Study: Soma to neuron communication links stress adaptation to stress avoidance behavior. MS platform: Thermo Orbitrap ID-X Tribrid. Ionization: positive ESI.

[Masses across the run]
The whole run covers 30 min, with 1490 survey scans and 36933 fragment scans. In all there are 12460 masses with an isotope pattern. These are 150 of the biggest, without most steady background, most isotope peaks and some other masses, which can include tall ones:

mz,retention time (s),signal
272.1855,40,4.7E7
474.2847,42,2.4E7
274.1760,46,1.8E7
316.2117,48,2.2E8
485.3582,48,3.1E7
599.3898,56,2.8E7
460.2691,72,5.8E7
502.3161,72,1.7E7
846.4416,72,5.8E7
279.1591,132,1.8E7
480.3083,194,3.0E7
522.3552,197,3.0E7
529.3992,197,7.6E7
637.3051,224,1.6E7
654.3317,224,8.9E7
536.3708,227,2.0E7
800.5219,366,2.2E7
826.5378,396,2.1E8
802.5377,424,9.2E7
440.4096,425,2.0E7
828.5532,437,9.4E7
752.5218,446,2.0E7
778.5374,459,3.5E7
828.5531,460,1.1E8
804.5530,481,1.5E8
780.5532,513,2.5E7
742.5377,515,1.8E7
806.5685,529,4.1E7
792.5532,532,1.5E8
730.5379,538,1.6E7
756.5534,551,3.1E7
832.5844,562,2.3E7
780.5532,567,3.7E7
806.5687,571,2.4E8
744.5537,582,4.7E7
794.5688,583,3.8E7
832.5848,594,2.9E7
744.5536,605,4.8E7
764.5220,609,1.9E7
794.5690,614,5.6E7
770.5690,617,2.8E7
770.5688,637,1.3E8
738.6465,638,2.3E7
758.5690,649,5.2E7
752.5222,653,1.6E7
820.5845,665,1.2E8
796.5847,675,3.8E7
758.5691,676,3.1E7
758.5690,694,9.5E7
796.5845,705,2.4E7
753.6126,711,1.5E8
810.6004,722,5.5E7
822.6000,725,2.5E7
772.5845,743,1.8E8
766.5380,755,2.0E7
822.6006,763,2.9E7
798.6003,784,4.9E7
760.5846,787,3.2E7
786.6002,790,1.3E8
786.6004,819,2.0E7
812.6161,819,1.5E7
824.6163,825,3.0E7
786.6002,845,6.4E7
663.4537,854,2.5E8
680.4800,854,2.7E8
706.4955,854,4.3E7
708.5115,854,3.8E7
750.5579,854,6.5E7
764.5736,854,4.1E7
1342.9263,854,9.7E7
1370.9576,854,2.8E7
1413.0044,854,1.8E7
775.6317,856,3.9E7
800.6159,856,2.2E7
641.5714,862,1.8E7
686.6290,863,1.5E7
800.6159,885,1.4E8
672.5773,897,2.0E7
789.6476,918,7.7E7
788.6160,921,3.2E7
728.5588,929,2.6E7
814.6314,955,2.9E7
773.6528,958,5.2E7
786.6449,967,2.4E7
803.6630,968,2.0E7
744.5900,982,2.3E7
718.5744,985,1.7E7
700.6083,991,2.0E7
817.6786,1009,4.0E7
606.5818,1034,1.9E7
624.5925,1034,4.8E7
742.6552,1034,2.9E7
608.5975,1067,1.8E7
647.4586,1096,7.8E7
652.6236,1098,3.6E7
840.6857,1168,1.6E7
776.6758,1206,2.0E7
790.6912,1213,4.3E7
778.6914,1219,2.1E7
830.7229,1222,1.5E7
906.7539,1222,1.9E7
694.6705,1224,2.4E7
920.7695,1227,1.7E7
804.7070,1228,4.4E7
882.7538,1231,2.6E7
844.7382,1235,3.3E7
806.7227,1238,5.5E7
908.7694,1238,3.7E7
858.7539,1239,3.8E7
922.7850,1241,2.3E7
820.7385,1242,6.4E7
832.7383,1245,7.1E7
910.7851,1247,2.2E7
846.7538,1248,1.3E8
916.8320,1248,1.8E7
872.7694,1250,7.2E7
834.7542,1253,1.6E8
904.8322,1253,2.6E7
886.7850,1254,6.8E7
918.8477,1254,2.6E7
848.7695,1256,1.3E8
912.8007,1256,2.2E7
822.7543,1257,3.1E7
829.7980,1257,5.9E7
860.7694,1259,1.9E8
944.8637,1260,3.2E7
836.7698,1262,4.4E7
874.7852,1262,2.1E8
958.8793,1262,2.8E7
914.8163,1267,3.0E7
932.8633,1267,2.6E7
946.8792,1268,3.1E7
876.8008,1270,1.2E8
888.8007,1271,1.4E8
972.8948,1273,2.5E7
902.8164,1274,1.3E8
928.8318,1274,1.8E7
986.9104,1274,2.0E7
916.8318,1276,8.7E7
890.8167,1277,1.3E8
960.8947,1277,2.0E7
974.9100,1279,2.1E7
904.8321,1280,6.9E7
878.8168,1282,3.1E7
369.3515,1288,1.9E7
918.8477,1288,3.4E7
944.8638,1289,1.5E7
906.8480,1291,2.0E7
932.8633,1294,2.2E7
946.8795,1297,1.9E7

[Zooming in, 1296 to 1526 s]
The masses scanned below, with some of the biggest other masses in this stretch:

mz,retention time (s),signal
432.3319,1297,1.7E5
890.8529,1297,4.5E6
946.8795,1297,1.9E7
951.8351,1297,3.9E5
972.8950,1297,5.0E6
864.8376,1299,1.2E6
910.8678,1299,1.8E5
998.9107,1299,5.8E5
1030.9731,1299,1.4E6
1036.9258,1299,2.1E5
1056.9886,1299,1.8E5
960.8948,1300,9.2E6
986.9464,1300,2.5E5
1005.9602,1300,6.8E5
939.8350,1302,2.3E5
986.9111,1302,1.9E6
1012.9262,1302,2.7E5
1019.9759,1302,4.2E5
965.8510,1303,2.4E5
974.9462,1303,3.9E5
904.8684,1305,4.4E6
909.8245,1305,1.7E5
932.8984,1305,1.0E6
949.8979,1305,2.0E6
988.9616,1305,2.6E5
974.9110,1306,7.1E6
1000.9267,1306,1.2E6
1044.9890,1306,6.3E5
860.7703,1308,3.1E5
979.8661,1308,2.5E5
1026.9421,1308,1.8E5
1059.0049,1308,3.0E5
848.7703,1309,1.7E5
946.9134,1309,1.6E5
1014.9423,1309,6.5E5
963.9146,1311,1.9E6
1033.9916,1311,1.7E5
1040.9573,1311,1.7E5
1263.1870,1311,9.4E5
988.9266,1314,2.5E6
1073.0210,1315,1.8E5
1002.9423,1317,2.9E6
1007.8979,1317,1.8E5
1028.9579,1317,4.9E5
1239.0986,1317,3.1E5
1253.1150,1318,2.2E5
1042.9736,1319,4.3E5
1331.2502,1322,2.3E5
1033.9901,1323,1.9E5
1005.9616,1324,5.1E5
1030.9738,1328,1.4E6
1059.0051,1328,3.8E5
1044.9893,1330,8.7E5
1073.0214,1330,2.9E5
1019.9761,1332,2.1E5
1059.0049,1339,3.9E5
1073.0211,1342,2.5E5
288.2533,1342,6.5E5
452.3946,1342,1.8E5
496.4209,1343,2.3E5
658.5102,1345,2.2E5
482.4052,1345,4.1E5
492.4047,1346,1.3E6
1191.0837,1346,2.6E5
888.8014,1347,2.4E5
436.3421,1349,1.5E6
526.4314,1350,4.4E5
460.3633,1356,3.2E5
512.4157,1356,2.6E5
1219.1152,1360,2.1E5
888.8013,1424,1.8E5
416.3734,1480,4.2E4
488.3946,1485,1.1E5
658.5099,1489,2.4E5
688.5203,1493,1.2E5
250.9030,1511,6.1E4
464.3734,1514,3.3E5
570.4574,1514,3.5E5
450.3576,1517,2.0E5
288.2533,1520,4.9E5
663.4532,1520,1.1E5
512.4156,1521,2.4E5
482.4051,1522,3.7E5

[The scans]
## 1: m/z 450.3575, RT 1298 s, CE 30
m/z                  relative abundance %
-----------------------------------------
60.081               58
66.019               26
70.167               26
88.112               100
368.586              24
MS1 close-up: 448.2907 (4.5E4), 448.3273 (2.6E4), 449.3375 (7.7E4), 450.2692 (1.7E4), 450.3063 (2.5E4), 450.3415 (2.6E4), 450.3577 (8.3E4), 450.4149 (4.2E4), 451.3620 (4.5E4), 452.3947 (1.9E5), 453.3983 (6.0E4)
Composition C27H48NO4+; not identified further. This scan alone may not settle the call. Confidence 0.93. The spectrum may be mixed.
Peak formulas, by exact mass:
88.112 C5H14N+
60.081 C3H10N+

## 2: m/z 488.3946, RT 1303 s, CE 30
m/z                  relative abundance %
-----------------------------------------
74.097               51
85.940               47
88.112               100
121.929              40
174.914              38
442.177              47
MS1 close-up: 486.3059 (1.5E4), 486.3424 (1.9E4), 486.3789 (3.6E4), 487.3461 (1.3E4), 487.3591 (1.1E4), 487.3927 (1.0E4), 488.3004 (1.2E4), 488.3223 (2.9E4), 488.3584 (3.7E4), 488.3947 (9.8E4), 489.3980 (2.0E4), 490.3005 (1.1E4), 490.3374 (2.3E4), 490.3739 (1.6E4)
Ion formula probably C27H54NO6+. Much of the strong signal is not assigned to this ion.

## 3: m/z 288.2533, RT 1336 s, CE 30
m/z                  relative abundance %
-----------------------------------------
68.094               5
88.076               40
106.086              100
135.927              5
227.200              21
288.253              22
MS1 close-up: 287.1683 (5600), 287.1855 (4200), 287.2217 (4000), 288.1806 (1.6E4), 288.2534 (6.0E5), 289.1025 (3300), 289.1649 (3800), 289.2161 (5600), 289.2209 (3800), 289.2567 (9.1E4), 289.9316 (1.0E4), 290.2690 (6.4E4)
Lauryl diethanolamide, CCCCCCCCCCCC(=O)N(CCO)CCO or a close isomer (C16H33NO3, [M+H]+). Confidence 0.99.
Peak formulas, by exact mass:
288.253 C16H34NO3+ (precursor)
227.200 C14H27O2+ (C2H7NO lost)
106.086 C4H12NO2+
88.076 C4H10NO+
Chance of each structure for C16H33NO3 [M+H]+:
Lauryl diethanolamide, CCCCCCCCCCCC(=O)N(CCO)CCO: 0.16
not listed: 0.84

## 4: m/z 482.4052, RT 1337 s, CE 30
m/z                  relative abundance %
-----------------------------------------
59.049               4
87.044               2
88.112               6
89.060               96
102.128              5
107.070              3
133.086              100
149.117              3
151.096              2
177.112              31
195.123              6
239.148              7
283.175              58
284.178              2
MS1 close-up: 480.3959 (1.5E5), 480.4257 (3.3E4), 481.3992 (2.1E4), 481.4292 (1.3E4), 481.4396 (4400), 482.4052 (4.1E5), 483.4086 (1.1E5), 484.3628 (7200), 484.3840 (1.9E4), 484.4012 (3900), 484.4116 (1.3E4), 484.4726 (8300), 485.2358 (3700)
Ion C25H56NO7+, likely [M+NH4]+ of C25H52O7; structure open. Confidence 0.93. Class: Organooxygen compounds.
Peak formulas, by exact mass:
283.175 C12H27O7+
239.148 C10H23O6+
195.123 C8H19O5+
Chance of each structure for C25H52O7 [M+NH4]+:
CCCCCCCCCCCCCOCCOCCOCCOCCOCCOCCO: 0.28
CCCCCCCCCCCC(C)OCCOCCOCCOCCOCCOCCO (in silico): 0.06
not listed: 0.66

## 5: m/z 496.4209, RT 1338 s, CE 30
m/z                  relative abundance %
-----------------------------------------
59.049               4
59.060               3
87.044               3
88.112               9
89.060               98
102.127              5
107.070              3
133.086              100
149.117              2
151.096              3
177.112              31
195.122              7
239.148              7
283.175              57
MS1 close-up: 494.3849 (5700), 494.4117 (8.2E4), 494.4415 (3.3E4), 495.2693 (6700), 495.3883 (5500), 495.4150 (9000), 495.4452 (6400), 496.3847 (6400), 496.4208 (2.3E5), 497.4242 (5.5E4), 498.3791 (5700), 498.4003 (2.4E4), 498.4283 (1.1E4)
Ion C26H58NO7+, likely [M+NH4]+ of C26H54O7; structure open. Confidence 0.91. Class: Organooxygen compounds.
Peak formulas, by exact mass:
283.175 C12H27O7+
239.148 C10H23O6+
195.122 C8H19O5+
59.049 C3H7O+

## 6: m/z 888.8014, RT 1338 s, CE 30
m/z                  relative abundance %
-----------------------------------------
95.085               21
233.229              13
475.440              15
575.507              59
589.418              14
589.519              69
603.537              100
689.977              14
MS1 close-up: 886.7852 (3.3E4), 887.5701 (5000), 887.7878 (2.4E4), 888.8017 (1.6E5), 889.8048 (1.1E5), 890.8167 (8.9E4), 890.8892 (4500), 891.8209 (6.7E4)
Lipid: TG 53:3 (C56H102O6, [M+NH4]+).
Peak formulas, by exact mass:
589.519 C38H69O4+
95.085 C7H11+

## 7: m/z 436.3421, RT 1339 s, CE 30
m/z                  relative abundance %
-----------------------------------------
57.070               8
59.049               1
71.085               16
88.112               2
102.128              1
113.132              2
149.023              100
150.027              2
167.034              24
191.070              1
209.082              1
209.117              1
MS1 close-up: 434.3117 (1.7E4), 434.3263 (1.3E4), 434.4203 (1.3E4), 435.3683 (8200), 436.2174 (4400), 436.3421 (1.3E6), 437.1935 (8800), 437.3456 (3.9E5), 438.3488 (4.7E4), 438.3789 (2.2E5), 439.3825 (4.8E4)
Ion C26H46NO4+, likely [M+NH4]+ of C26H42O4; structure open. Confidence 0.96. Class: Benzene and substituted derivatives.
Peak formulas, by exact mass:
167.034 C8H7O4+
149.023 C8H5O3+
71.085 C5H11+
57.070 C4H9+

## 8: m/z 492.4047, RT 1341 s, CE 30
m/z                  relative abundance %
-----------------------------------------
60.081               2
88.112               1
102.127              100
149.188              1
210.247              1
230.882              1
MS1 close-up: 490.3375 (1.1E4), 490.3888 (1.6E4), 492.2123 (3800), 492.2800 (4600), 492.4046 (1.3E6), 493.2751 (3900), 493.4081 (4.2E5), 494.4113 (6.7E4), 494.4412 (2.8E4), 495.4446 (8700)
Ion formula probably C30H54NO4+. Confidence 0.65.
Peak formulas, by exact mass:
102.127 C6H16N+

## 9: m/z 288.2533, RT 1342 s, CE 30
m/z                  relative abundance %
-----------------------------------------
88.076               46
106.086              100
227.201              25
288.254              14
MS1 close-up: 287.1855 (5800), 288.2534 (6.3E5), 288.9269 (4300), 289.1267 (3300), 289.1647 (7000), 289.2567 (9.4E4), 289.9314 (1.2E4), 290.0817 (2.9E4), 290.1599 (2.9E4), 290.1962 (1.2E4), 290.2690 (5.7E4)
Lauryl diethanolamide, CCCCCCCCCCCC(=O)N(CCO)CCO or a close isomer (C16H33NO3, [M+H]+). Confidence 0.99. Class: Fatty Acyls.
Peak formulas, by exact mass:
288.254 C16H34NO3+ (precursor)
227.201 C14H27O2+ (C2H7NO lost)
106.086 C4H12NO2+
88.076 C4H10NO+
Chance of each structure for C16H33NO3 [M+H]+:
Lauryl diethanolamide, CCCCCCCCCCCC(=O)N(CCO)CCO: 0.16
not listed: 0.84

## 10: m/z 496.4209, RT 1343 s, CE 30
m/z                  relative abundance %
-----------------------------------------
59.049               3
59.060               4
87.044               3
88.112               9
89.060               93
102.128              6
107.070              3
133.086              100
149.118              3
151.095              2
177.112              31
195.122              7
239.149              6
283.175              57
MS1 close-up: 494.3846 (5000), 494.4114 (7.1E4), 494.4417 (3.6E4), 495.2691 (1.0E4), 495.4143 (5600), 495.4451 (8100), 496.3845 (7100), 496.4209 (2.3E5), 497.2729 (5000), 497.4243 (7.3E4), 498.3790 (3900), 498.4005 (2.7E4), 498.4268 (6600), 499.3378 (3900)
Ion C26H58NO7+, likely [M+NH4]+ of C26H54O7; structure open. Confidence 0.91. Class: Organooxygen compounds.
Peak formulas, by exact mass:
283.175 C12H27O7+
239.149 C10H23O6+
195.122 C8H19O5+

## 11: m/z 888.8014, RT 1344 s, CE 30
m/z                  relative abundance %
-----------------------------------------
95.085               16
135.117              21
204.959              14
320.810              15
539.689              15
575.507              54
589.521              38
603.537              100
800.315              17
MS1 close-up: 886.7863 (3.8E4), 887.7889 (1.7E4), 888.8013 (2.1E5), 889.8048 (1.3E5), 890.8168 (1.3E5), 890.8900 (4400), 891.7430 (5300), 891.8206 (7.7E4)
triacylglycerol; TG 53:3; C56H102O6; [M+NH4]+.
Peak formulas, by exact mass:
135.117 C10H15+
95.085 C7H11+

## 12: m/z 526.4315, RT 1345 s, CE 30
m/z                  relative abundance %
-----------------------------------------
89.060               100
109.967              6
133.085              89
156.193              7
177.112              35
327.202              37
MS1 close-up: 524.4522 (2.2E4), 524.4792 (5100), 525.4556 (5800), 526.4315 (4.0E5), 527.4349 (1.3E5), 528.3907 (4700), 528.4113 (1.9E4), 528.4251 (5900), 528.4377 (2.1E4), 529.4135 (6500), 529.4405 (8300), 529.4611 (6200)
Ion C27H60NO8+, likely [M+NH4]+ of C27H56O8; structure open. Confidence 0.98. Class: Organooxygen compounds.
Chance of each structure for C27H56O8 [M+NH4]+:
CCCCCCCCCCCCCOCCOCCOCCOCCOCCOCCOCCO: 0.19
CCCCCCCCCCCC(C)OCCOCCOCCOCCOCCOCCOCCO (in silico): 0.10
not listed: 0.71

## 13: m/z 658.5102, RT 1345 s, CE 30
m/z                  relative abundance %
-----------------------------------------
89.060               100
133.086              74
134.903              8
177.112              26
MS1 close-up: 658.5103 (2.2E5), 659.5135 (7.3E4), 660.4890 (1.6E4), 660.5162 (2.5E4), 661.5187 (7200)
Ion C33H72NO11+, likely [M+NH4]+ of C33H68O11; structure open. Confidence 0.94. Class: Organooxygen compounds.
Peak formulas, by exact mass:
177.112 C8H17O4+
133.086 C6H13O3+
89.060 C4H9O2+

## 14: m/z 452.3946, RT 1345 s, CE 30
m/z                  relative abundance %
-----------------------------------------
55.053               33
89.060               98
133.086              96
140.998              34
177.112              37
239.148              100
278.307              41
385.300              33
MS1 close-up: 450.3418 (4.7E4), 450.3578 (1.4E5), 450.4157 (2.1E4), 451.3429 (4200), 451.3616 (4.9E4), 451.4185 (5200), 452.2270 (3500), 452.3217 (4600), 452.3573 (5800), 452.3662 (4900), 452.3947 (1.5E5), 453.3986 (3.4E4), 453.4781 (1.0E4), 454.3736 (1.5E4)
Ion C24H54NO6+, likely [M+NH4]+ of C24H50O6; structure open. Confidence 0.94. Class: Organooxygen compounds.
Peak formulas, by exact mass:
239.148 C10H23O6+

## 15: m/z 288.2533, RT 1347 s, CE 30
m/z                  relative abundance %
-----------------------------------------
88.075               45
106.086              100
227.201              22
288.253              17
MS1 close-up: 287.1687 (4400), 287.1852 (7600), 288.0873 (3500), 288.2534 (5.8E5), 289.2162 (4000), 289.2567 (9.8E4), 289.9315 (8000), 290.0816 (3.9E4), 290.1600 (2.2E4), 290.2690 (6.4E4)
Lauryl diethanolamide, CCCCCCCCCCCC(=O)N(CCO)CCO or a close isomer (C16H33NO3, [M+H]+). Confidence 0.99. Class: Fatty Acyls.
Peak formulas, by exact mass:
288.253 C16H34NO3+ (precursor)
106.086 C4H12NO2+
88.075 C4H10NO+
Chance of each structure for C16H33NO3 [M+H]+:
Lauryl diethanolamide, CCCCCCCCCCCC(=O)N(CCO)CCO: 0.16
not listed: 0.84

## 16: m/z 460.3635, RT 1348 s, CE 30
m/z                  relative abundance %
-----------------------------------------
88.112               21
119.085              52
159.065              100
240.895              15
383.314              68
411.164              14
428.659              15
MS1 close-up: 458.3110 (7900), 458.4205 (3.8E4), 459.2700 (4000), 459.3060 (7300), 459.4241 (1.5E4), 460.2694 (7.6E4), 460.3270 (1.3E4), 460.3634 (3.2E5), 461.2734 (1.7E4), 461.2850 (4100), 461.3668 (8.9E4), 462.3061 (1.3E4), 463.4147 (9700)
Composition C25H50NO6+; not identified further. Confidence 0.96.
Peak formulas, by exact mass:
383.314 C23H43O4+ (C2H7NO2 lost)
159.065 C7H11O4+
119.085 C9H11+

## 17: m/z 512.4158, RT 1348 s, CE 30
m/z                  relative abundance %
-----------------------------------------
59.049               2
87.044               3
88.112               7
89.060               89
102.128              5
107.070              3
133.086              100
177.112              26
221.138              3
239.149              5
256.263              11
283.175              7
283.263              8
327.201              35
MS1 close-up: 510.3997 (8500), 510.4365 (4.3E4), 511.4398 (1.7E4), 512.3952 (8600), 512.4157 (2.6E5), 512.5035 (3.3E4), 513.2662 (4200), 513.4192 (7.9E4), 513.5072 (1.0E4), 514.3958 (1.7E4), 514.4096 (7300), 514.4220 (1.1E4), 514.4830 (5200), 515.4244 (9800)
Ion C26H58NO8+, likely [M+NH4]+ of C26H54O8; structure open. Confidence 0.94. Class: Organooxygen compounds.
Peak formulas, by exact mass:
327.201 C14H31O8+
283.175 C12H27O7+
256.263 C16H34NO+
239.149 C10H23O6+
177.112 C8H17O4+
133.086 C6H13O3+
89.060 C4H9O2+

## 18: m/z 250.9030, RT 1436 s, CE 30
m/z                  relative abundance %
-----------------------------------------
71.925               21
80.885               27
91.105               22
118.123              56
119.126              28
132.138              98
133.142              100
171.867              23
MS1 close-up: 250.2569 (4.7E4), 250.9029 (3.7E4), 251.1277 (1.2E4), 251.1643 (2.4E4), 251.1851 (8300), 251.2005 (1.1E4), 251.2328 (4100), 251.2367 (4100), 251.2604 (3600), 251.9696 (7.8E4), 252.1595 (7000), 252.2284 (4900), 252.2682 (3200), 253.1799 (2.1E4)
Unknown. The spectrum may be mixed.

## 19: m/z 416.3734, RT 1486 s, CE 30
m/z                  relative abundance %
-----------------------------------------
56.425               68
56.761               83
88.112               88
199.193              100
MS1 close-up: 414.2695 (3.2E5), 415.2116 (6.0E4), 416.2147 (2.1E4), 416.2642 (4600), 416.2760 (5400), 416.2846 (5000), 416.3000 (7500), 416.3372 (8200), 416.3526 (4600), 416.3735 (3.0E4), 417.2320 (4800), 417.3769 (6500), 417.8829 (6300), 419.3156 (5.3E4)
Ion formula probably C24H50NO4+. This scan alone may not settle the call. Confidence 0.85. The spectrum may be mixed.
Peak formulas, by exact mass:
88.112 C5H14N+
Chance of each structure for C24H46O4 [M+NH4]+:
Dilauroyl peroxide, CCCCCCCCCCCC(=O)OOC(=O)CCCCCCCCCCC: 0.18
not listed: 0.82

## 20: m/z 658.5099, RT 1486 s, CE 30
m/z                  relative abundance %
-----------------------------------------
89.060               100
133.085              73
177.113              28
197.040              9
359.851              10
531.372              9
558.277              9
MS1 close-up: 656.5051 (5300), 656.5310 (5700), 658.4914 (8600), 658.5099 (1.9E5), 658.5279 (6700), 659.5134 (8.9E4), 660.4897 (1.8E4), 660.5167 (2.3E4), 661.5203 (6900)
Ion C33H72NO11+, likely [M+NH4]+ of C33H68O11; structure open. Confidence 0.76. Class: Organooxygen compounds.
Peak formulas, by exact mass:
133.085 C6H13O3+
89.060 C4H9O2+
Chance of each structure for C33H68O11 [M+NH4]+:
C13-Alcohol-10-ethoxylate, CCCCCCCCCCCCCOCCOCCOCCOCCOCCOCCOCCOCCOCCOCCO: 0.23
CCCCCCCCCCCC(C)OCCOCCOCCOCCOCCOCCOCCOCCOCCOCCO: 0.20
CC(C)CCCCCCCCCCOCCOCCOCCOCCOCCOCCOCCOCCOCCOCCO: 0.05
not listed: 0.52

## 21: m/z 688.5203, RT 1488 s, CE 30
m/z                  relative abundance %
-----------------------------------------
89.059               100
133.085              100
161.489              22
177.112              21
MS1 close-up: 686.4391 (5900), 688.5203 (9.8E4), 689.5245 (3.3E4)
Ion C34H74NO12+, likely [M+NH4]+ of C34H70O12; structure open. Confidence 0.87. Class: Organooxygen compounds.
Peak formulas, by exact mass:
177.112 C8H17O4+
133.085 C6H13O3+
89.059 C4H9O2+
Chance of each structure for C34H70O12 [M+NH4]+:
CCCCCCCCCCCCOCCOCCOCCOCCOCCOCCOCCOCCOCCOCCOCCO: 0.36
CCCCCCCCCCC(C)OCCOCCOCCOCCOCCOCCOCCOCCOCCOCCOCCO (in silico): 0.04
not listed: 0.60

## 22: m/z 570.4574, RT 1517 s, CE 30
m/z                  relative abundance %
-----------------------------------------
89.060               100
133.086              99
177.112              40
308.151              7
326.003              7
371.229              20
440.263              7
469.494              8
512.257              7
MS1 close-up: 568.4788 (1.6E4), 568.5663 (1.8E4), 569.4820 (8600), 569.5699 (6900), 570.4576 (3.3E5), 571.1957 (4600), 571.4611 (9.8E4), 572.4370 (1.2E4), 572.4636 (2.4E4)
Ion C29H64NO9+, likely [M+NH4]+ of C29H60O9; structure open. Confidence 0.94. Class: Organooxygen compounds.
Peak formulas, by exact mass:
177.112 C8H17O4+
133.086 C6H13O3+
89.060 C4H9O2+
Chance of each structure for C29H60O9 [M+NH4]+:
CCCCCCCCCCCC(C)OCCOCCOCCOCCOCCOCCOCCOCCO: 0.26
CCCCCCCCCCCCCOCCOCCOCCOCCOCCOCCOCCOCCO: 0.14
CCCCCCCCCCC(CC)OCCOCCOCCOCCOCCOCCOCCOCCO (in silico): 0.04
CCCCCCC(CCCCCC)OCCOCCOCCOCCOCCOCCOCCOCCO (in silico): 0.03
not listed: 0.53

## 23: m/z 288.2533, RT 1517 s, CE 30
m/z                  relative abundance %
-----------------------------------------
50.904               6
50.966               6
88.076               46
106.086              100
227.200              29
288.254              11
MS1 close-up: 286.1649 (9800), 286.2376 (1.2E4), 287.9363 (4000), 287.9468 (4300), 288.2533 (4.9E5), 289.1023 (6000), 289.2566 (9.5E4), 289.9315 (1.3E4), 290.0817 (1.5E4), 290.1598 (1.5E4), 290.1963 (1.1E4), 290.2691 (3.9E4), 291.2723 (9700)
Lauryl diethanolamide, CCCCCCCCCCCC(=O)N(CCO)CCO or a close isomer (C16H33NO3, [M+H]+). Confidence 0.99. Class: Fatty Acyls.
Peak formulas, by exact mass:
288.254 C16H34NO3+ (precursor)
227.200 C14H27O2+ (C2H7NO lost)
106.086 C4H12NO2+
88.076 C4H10NO+
Chance of each structure for C16H33NO3 [M+H]+:
Lauryl diethanolamide, CCCCCCCCCCCC(=O)N(CCO)CCO: 0.16
not listed: 0.84

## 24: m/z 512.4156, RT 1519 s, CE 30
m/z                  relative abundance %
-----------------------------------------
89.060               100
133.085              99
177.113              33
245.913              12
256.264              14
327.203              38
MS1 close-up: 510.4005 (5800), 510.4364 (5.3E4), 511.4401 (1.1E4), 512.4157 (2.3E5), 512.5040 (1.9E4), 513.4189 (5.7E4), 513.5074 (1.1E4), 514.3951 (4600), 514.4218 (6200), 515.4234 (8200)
Ion C26H58NO8+, likely [M+NH4]+ of C26H54O8; structure open. Confidence 0.96. Class: Organooxygen compounds.
Peak formulas, by exact mass:
256.264 C16H34NO+
133.085 C6H13O3+
89.060 C4H9O2+

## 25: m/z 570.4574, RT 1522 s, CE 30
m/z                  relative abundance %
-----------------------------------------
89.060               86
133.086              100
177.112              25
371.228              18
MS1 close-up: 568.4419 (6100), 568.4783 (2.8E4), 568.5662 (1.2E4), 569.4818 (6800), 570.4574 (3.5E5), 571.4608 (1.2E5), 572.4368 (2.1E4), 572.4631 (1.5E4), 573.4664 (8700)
Ion C29H64NO9+, likely [M+NH4]+ of C29H60O9; structure open. Confidence 0.96.
Peak formulas, by exact mass:
177.112 C8H17O4+
133.086 C6H13O3+
89.060 C4H9O2+
Chance of each structure for C29H60O9 [M+NH4]+:
CCCCCCCCCCCC(C)OCCOCCOCCOCCOCCOCCOCCOCCO: 0.26
CCCCCCCCCCCCCOCCOCCOCCOCCOCCOCCOCCOCCO: 0.14
CCCCCCCCCCC(CC)OCCOCCOCCOCCOCCOCCOCCOCCO (in silico): 0.04
CCCCCCC(CCCCCC)OCCOCCOCCOCCOCCOCCOCCOCCO (in silico): 0.03
not listed: 0.53

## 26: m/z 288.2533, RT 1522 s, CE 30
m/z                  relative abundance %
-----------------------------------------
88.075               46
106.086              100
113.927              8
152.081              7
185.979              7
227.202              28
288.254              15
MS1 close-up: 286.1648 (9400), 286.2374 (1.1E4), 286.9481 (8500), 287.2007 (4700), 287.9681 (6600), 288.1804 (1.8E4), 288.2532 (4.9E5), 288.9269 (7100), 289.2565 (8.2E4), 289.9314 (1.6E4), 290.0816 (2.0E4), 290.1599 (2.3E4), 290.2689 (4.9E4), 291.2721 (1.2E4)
Lauryl diethanolamide, CCCCCCCCCCCC(=O)N(CCO)CCO or a close isomer (C16H33NO3, [M+H]+). Confidence 0.98. Class: Fatty Acyls.
Peak formulas, by exact mass:
288.254 C16H34NO3+ (precursor)
106.086 C4H12NO2+
88.075 C4H10NO+
Chance of each structure for C16H33NO3 [M+H]+:
Lauryl diethanolamide, CCCCCCCCCCCC(=O)N(CCO)CCO: 0.16
not listed: 0.84

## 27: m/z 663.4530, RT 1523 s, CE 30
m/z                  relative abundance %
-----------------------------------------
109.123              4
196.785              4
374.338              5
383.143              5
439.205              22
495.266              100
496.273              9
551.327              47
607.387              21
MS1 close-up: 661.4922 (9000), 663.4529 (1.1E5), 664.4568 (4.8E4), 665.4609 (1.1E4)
Level 2: Tris(2,4-di-tert-butylphenyl)phosphate | C42H63O4P | [M+H]+ | CC(C)(C)c1ccc(OP(=O)(Oc2ccc(C(C)(C)C)cc2C(C)(C)C)Oc2ccc(C(C)(C)C)cc2C(C)(C)C)c(C(C)(C)C)c1. Belongs to Organic acids and derivatives > Organic phosphoric acids and derivatives.
Peak formulas, by exact mass:
551.327 C34H48O4P+
495.266 C30H40O4P+

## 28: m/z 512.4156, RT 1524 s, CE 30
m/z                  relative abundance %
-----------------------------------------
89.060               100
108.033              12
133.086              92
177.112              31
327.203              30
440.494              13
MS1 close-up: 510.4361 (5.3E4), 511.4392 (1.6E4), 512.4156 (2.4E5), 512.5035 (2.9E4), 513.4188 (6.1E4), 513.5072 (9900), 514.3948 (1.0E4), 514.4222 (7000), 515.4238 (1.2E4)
Ion C26H58NO8+, likely [M+NH4]+ of C26H54O8; structure open. Confidence 0.96. Class: Organooxygen compounds.
Peak formulas, by exact mass:
177.112 C8H17O4+
133.086 C6H13O3+
89.060 C4H9O2+

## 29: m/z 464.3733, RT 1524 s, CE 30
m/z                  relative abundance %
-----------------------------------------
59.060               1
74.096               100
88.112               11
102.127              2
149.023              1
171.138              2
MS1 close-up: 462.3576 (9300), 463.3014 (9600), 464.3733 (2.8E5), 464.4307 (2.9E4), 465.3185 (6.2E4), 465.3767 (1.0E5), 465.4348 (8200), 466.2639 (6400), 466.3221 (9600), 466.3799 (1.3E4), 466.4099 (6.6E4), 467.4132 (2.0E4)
Ion formula probably C28H50NO4+. Confidence 0.78.
Peak formulas, by exact mass:
88.112 C5H14N+
74.096 C4H12N+

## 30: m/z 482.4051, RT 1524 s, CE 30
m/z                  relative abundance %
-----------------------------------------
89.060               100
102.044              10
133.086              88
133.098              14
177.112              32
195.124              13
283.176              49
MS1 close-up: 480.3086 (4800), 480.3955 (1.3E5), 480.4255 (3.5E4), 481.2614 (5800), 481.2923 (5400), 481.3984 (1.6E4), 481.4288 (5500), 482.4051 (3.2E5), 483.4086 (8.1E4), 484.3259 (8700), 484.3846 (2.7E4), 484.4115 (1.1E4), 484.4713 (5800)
Ion C25H56NO7+, likely [M+NH4]+ of C25H52O7; structure open. Confidence 0.92. Class: Organooxygen compounds.
Peak formulas, by exact mass:
283.176 C12H27O7+
Chance of each structure for C25H52O7 [M+NH4]+:
CCCCCCCCCCCCCOCCOCCOCCOCCOCCOCCO: 0.28
CCCCCCCCCCCC(C)OCCOCCOCCOCCOCCOCCO (in silico): 0.06
not listed: 0.66

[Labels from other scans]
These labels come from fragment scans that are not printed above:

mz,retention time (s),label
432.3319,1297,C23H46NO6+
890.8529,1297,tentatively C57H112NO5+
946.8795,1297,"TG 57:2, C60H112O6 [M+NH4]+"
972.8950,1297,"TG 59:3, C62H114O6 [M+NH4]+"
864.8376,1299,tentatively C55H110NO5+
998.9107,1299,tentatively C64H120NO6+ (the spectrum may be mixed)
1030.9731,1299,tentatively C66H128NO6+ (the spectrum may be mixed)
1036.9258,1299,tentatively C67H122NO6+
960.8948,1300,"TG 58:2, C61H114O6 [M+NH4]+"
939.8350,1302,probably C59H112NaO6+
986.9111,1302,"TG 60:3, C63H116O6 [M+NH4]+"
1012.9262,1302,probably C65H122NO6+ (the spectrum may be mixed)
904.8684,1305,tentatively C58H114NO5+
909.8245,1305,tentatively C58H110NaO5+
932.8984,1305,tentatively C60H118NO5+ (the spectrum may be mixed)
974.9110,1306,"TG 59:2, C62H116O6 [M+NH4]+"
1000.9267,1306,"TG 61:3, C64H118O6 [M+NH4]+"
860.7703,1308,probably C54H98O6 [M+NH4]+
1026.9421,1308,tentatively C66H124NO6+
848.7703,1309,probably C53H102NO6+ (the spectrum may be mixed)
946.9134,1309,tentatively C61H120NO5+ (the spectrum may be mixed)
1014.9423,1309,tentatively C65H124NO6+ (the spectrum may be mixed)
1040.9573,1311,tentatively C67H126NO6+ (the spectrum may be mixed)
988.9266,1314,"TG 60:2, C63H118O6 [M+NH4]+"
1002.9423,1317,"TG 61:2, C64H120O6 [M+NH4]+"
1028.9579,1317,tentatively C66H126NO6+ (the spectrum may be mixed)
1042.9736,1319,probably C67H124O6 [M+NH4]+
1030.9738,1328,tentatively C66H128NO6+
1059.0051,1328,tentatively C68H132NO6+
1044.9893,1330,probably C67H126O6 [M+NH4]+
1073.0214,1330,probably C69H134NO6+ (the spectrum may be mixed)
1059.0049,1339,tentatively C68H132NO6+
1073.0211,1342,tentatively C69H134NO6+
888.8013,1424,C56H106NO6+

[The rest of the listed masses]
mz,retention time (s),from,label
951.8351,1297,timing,probably [M+Na]+ of the molecule that gives 946.8795 (TG 57:2)
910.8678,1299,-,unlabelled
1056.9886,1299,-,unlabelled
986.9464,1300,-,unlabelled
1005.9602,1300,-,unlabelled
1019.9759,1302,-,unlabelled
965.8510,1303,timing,probably [M+Na]+ of the molecule that gives 960.8948 (TG 58:2)
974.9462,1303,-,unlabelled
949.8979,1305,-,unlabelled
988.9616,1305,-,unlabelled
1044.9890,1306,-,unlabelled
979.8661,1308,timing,probably [M+Na]+ of the molecule that gives 974.9110 (TG 59:2)
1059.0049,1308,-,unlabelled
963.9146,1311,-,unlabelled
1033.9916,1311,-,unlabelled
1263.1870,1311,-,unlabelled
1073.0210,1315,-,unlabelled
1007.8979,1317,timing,probably [M+Na]+ of the molecule that gives 1002.9423 (TG 61:2)
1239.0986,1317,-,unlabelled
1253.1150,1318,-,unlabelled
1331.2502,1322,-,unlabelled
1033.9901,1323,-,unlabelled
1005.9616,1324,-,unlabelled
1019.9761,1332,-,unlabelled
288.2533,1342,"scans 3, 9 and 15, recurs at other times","Lauryl diethanolamide or an isomer, C16H33NO3 [M+H]+, usually a lab contaminant (perhaps background, or a peak's tail)"
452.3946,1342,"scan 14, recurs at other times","probably C24H50O6 [M+NH4]+ (perhaps background, or a peak's tail)"
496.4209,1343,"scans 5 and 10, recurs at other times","probably C26H54O7 [M+NH4]+ (perhaps background, or a peak's tail)"
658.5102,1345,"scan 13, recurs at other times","probably C33H68O11 [M+NH4]+ (perhaps background, or a peak's tail)"
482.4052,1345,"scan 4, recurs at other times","probably C25H52O7 [M+NH4]+ (perhaps background, or a peak's tail)"
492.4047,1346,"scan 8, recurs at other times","tentatively C30H54NO4+ (perhaps background, or a peak's tail)"
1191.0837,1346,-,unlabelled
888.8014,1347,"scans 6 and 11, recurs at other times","TG 53:3, C56H102O6 [M+NH4]+ (perhaps background, or a peak's tail)"
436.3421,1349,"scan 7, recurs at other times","probably C26H42O4 [M+NH4]+ (perhaps background, or a peak's tail)"
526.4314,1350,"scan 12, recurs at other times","probably C27H56O8 [M+NH4]+ (perhaps background, or a peak's tail)"
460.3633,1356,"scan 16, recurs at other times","C25H50NO6+ (perhaps background, or a peak's tail)"
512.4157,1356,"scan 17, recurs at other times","probably C26H54O8 [M+NH4]+ (perhaps background, or a peak's tail)"
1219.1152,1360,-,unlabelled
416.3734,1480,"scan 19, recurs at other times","tentatively C24H50NO4+ (the spectrum may be mixed) (perhaps background, or a peak's tail)"
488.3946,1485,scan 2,tentatively C27H54NO6+ (the spectrum may be mixed)
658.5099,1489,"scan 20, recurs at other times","probably C33H68O11 [M+NH4]+ (perhaps background, or a peak's tail)"
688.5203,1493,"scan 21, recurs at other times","probably C34H70O12 [M+NH4]+ (perhaps background, or a peak's tail)"
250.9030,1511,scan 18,unlabelled
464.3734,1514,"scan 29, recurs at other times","tentatively C28H50NO4+ (perhaps background, or a peak's tail)"
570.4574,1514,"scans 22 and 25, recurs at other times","probably C29H60O9 [M+NH4]+ (perhaps background, or a peak's tail)"
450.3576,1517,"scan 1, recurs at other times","probably C27H48NO4+ (the spectrum may be mixed) (perhaps background, or a peak's tail)"
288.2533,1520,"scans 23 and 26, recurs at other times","Lauryl diethanolamide or an isomer, C16H33NO3 [M+H]+, usually a lab contaminant (perhaps background, or a peak's tail)"
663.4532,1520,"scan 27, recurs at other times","putatively Tris(2,4-di-tert-butylphenyl)phosphate, C42H63O4P [M+H]+, usually a lab contaminant (perhaps background, or a peak's tail)"
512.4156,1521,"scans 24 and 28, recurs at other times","probably C26H54O8 [M+NH4]+ (perhaps background, or a peak's tail)"
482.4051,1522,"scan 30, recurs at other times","probably C25H52O7 [M+NH4]+ (perhaps background, or a peak's tail)"

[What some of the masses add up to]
- At 1297 s, 2 masses probably come from one molecule, TG 57:2 (C60H112O6): 946.8795 [M+NH4]+ and 951.8351 [M+Na]+.
- At 1300 s, 2 masses probably come from one molecule, TG 58:2 (C61H114O6): 960.8948 [M+NH4]+ and 965.8510 [M+Na]+.
- At 1306 s, 2 masses probably come from one molecule, TG 59:2 (C62H116O6): 974.9110 [M+NH4]+ and 979.8661 [M+Na]+.
- At 1317 s, 2 masses probably come from one molecule, TG 61:2 (C64H120O6): 1002.9423 [M+NH4]+ and 1007.8979 [M+Na]+.